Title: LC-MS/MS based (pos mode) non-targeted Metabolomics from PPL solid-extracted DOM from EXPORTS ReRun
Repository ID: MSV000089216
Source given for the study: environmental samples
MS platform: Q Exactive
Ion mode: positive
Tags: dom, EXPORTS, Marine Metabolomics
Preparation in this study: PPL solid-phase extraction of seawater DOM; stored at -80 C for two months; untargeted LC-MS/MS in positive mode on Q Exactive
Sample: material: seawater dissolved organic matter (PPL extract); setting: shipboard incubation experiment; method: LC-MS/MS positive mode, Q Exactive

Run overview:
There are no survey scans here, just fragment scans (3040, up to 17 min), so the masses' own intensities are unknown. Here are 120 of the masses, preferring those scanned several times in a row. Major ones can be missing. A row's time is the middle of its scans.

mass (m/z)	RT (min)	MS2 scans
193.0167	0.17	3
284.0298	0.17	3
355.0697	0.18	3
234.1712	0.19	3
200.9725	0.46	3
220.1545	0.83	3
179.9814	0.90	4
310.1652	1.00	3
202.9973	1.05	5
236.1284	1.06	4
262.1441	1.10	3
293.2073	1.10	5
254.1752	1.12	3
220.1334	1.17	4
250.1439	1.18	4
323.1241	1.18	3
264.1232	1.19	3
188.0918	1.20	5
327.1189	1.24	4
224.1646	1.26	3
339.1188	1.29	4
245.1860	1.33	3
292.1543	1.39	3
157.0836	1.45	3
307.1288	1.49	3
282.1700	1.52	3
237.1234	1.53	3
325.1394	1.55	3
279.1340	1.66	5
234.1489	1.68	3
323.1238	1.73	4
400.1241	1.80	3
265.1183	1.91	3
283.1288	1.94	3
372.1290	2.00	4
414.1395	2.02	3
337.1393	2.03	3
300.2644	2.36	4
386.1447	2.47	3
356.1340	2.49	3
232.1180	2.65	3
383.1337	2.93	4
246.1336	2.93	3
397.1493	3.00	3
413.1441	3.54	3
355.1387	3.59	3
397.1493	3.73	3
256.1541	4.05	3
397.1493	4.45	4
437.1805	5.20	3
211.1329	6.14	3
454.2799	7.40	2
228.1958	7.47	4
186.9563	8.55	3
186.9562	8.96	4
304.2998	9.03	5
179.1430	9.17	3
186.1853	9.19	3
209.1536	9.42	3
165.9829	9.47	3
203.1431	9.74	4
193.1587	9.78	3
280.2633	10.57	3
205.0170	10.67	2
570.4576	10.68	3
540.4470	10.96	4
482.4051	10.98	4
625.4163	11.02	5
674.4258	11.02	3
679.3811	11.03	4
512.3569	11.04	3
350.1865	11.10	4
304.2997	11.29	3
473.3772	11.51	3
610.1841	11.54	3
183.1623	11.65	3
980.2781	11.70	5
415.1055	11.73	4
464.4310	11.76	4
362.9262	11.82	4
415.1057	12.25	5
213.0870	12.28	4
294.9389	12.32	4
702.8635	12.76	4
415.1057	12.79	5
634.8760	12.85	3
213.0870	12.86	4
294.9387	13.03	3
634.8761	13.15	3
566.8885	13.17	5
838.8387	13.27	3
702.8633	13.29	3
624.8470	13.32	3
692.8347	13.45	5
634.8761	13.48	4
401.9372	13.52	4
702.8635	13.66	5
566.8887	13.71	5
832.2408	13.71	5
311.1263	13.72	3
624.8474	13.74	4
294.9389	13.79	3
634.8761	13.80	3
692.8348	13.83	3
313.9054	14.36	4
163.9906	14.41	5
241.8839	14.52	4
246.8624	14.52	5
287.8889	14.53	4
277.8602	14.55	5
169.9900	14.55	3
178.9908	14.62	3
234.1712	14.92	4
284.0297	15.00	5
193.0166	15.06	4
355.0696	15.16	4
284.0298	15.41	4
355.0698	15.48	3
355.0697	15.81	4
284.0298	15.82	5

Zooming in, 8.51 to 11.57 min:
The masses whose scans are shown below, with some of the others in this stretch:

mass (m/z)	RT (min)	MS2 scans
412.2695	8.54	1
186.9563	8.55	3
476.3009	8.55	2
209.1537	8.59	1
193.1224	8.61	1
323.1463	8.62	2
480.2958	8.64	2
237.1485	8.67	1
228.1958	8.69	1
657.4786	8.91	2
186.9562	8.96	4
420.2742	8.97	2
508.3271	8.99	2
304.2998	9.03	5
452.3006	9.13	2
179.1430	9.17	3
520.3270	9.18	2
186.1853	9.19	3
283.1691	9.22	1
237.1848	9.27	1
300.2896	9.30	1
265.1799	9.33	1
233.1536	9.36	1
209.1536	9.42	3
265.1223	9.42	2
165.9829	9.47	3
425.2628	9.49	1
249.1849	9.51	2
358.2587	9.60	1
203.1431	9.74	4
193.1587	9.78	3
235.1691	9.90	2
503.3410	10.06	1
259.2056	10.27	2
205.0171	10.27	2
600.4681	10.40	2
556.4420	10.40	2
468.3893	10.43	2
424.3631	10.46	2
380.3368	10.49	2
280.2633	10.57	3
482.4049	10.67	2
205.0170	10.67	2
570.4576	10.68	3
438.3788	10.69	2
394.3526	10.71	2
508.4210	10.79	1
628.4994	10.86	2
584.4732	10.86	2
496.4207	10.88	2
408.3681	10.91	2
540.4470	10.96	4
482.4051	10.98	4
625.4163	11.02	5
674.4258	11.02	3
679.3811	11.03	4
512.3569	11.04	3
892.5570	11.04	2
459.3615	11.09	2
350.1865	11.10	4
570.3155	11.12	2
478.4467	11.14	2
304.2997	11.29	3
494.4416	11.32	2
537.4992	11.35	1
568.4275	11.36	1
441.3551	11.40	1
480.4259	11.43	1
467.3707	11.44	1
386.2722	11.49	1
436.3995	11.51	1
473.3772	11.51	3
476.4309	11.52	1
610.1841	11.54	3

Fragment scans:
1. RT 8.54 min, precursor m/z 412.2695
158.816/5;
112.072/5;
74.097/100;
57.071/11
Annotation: Tentative composition C22H38NO6+. Another ion of the same compound would help confirm this.

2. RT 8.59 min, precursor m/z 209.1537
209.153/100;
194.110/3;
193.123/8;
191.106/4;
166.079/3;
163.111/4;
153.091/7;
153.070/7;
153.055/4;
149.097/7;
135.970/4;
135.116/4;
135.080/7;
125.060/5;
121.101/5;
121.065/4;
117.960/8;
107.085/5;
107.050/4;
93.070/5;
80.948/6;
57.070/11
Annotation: Composition C13H21O2+; not identified further.

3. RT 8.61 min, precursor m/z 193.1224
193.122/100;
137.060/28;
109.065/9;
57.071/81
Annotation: Ion C12H17O2+, likely [M+H]+ of C12H16O2; structure open. Class: Benzene and substituted derivatives.
Possible structures for C12H16O2 [M+H]+ (probability):
  3-tert-butyl-4-methoxybenzaldehyde, COc1ccc(C=O)cc1C(C)(C)C 10%
  5-tert-butyl-2-methoxybenzaldehyde, COc1ccc(C(C)(C)C)cc1C=O 5%
  none of these 85%

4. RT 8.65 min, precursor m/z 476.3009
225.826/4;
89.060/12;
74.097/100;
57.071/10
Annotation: Tentative composition C27H42NO6+. A better scan would help confirm this.

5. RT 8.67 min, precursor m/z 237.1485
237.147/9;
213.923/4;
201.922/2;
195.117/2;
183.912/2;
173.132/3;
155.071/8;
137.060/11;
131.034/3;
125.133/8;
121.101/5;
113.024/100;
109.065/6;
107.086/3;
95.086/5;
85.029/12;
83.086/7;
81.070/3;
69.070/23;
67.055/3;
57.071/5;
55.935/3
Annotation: Fragments: 113.024 C5H5O3+, 85.029 C4H5O2+, 69.070 C5H9+. Composition C14H21O3+; not identified further.

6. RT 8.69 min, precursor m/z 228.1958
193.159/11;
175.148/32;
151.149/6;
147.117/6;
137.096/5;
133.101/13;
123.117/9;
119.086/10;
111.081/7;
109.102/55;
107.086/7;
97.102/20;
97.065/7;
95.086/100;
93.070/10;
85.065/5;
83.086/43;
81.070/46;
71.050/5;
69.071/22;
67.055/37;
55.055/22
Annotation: Composition C13H26NO2+; not identified further. Class: Fatty Acyls.

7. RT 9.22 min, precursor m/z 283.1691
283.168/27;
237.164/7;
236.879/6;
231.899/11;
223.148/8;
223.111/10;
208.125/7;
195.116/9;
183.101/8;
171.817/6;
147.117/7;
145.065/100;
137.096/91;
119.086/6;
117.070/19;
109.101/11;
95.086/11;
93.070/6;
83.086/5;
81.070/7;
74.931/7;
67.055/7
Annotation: Composition C19H23O2+; not identified further.

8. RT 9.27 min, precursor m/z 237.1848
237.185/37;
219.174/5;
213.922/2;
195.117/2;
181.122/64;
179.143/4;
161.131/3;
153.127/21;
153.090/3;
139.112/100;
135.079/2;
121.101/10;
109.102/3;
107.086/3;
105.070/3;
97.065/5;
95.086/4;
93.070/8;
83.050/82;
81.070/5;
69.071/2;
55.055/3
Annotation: Ion C15H25O2+, likely [M+H]+ of C15H24O2; structure open.

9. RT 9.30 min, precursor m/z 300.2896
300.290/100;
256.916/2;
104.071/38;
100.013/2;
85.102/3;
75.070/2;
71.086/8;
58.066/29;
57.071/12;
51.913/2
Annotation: Composition C18H38NO2+; not identified further.
Possible structures (probability):
  laurcetium, CCCCCCCCCCCC[N+](C)(C)CC(=O)OCC as [M]+ 6%
  carboxymethyl-dimethyl-tetradecylazanium, CCCCCCCCCCCCCC[N+](C)(C)CC(=O)O as [M+H]+ 4%
  none of these 90%

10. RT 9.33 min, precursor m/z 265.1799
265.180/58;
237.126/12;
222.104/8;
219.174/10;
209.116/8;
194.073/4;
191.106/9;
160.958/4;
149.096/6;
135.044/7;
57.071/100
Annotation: Ion C16H25O3+, likely [M+H]+ of C16H24O3; structure open.
Possible structures for C16H24O3 [M+H]+ (probability):
  2-(3,5-ditert-butyl-4-hydroxyphenyl)acetic acid, CC(C)(C)c1cc(CC(=O)O)cc(C(C)(C)C)c1O 13%
  1-(3,5-ditert-butyl-4-hydroxyphenyl)-2-hydroxyethanone, CC(C)(C)c1cc(C(=O)CO)cc(C(C)(C)C)c1O (in silico) 3%
  none of these 84%

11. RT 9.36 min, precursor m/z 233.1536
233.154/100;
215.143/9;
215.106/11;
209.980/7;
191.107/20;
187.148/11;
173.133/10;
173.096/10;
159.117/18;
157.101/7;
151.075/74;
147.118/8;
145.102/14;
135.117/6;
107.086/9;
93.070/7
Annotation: Peaks explained: 191.107 C12H15O2+, 159.117 C12H15+, 151.075 C9H11O2+, 145.102 C11H13+. Composition C15H21O2+; not identified further.
Possible structures for C15H20O2 [M+H]+ (probability):
  Helenine, C=C1C(=O)OC2CC3(C)CCCC(C)C3=CC12 28%
  none of these 72%

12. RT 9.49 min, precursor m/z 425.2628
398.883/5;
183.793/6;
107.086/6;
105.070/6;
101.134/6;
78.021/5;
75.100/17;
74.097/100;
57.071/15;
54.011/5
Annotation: Small ions: 107.086 C8H11+, 105.070 C8H9+, 74.097 C4H12N+.

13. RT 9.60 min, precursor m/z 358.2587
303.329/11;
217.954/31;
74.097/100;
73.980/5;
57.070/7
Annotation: Tentative composition C19H36NO5+.

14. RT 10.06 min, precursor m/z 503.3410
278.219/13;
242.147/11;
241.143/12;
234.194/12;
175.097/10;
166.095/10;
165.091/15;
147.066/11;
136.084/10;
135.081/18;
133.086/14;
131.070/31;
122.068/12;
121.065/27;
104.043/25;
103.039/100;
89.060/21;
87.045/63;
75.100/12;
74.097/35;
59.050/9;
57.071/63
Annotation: Small ions: 131.070 C6H11O3+, 121.065 C8H9O+, 103.039 C4H7O3+, 87.045 C4H7O2+, 74.097 C4H12N+.

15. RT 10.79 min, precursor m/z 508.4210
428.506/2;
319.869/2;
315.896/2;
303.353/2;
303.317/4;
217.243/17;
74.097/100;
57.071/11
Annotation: Tentative composition C27H58NO7+. Another ion of the same compound would help confirm this.

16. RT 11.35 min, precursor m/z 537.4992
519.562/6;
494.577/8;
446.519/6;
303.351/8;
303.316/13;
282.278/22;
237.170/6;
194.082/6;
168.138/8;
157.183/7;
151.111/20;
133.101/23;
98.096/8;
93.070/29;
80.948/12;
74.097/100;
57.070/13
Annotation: Small ions: 93.070 C7H9+, 74.097 C4H12N+, 57.070 C4H9+. Formula candidates: C33H65N2O3+, score 0.33.

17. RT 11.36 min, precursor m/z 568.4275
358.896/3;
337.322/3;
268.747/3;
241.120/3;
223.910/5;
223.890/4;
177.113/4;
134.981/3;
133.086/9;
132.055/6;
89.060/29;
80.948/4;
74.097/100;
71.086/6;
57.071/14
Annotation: Small ions: 89.060 C4H9O2+, 74.097 C4H12N+, 71.086 C5H11+. Often a marker: 89.060 (polyethylene glycol unit); isomers are possible.

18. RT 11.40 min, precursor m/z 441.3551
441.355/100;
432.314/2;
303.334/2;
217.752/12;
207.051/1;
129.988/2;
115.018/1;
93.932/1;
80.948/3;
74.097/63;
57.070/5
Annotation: Composition C24H50NaO5+; not identified further. Another ion of the same compound would help confirm this.

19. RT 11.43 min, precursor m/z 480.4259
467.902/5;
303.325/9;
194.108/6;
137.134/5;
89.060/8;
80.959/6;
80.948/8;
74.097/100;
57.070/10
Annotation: Composition C26H58NO6+; not identified further. Class: Organooxygen compounds. A better scan would help confirm this.

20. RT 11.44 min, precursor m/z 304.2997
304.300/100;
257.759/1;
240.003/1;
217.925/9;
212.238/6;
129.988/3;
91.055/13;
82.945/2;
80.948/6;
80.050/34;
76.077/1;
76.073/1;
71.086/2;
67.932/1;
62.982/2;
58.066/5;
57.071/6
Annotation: [M]+ of C21H38N; a weak lead is Benzododecinium, CCCCCCCCCCCC[N+](C)(C)Cc1ccccc1 or something close to it.

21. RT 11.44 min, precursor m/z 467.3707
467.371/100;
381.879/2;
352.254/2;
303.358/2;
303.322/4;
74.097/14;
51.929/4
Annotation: Composition C26H52NaO5+; not identified further. Another ion of the same compound would help confirm this.

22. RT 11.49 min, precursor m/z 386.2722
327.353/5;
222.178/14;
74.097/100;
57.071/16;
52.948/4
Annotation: Small ions: 74.097 C4H12N+. Formula candidates: C21H40NO3S+, score 0.51. The first would be C21H39NO3S as [M+H]+.

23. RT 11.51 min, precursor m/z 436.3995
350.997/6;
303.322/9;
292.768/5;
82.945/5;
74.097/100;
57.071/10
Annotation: Composition C24H54NO5+; not identified further. Class: Organooxygen compounds. A better scan would help confirm this.

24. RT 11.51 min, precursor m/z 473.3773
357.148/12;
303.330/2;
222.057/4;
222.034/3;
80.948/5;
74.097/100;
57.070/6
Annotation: Small ions: 74.097 C4H12N+, 57.070 C4H9+. Formula candidates: C26H53N2O3S+, score 0.25.

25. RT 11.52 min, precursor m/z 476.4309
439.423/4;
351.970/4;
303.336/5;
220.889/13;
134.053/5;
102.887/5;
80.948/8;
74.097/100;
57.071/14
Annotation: Tentative composition C27H58NO5+. A better scan would help confirm this.

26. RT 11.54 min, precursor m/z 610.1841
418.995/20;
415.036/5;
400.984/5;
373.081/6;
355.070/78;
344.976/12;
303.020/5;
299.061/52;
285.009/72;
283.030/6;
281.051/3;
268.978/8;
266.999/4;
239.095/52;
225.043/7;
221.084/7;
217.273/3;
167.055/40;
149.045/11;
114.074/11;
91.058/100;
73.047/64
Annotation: Likely siloxane background ion.

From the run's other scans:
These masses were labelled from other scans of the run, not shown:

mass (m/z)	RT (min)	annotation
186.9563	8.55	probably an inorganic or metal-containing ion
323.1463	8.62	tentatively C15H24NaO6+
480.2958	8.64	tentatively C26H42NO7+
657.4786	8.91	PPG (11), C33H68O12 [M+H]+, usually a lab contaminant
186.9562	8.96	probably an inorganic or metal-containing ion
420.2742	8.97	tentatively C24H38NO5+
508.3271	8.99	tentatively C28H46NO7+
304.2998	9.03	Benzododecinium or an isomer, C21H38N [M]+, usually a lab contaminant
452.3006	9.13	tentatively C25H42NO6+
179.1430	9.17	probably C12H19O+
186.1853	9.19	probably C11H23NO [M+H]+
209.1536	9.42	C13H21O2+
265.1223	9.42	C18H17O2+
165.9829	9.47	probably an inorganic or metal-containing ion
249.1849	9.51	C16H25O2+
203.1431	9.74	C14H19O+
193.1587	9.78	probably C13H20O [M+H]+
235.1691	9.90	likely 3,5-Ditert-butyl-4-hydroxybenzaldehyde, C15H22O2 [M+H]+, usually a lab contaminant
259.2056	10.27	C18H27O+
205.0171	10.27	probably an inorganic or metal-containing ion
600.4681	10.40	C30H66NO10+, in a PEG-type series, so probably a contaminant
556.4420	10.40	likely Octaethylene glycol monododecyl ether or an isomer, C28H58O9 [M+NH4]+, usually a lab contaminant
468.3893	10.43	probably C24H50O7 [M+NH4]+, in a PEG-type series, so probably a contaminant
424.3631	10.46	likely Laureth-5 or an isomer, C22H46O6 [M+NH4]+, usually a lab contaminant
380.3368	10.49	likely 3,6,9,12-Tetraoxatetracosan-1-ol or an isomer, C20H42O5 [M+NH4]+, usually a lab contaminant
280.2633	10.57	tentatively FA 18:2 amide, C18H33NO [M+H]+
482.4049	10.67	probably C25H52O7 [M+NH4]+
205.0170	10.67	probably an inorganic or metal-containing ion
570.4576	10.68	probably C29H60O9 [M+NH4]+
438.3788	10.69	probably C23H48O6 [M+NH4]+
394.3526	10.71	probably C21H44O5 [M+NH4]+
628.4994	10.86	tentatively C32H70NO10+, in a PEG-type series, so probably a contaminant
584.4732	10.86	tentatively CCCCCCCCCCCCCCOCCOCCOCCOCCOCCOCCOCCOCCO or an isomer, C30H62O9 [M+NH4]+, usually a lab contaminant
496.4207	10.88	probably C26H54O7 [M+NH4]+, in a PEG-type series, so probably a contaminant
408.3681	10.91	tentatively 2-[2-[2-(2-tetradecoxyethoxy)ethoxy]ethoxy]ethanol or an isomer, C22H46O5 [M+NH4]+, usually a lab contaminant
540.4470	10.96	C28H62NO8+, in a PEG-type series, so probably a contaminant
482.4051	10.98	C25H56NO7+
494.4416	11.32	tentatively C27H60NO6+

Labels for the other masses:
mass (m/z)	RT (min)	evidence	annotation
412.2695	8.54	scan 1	tentatively C22H38NO6+
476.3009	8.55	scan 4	tentatively C27H42NO6+
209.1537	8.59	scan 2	C13H21O2+
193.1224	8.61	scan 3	probably C12H16O2 [M+H]+
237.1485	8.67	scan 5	C14H21O3+
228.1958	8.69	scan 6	C13H26NO2+
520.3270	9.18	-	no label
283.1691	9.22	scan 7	C19H23O2+
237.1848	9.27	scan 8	probably C15H24O2 [M+H]+
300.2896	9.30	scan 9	C18H38NO2+
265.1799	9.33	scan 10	probably C16H24O3 [M+H]+
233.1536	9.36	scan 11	C15H21O2+
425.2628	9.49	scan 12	no label
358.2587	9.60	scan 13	tentatively C19H36NO5+
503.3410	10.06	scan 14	no label
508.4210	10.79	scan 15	tentatively C27H58NO7+
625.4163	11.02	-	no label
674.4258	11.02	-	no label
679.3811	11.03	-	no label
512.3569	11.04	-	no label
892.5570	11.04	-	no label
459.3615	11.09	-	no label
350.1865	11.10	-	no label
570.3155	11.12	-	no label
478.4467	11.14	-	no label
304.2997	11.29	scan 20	tentatively Benzododecinium or an isomer, C21H38N [M]+, usually a lab contaminant
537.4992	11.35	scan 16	no label
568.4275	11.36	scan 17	no label
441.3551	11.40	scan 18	probably C24H50NaO5+
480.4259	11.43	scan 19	probably C26H58NO6+
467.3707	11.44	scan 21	probably C26H52NaO5+
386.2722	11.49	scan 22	no label
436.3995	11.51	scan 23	probably C24H54NO5+
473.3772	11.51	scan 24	no label
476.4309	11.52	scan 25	tentatively C27H58NO5+
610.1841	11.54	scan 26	probably a siloxane background ion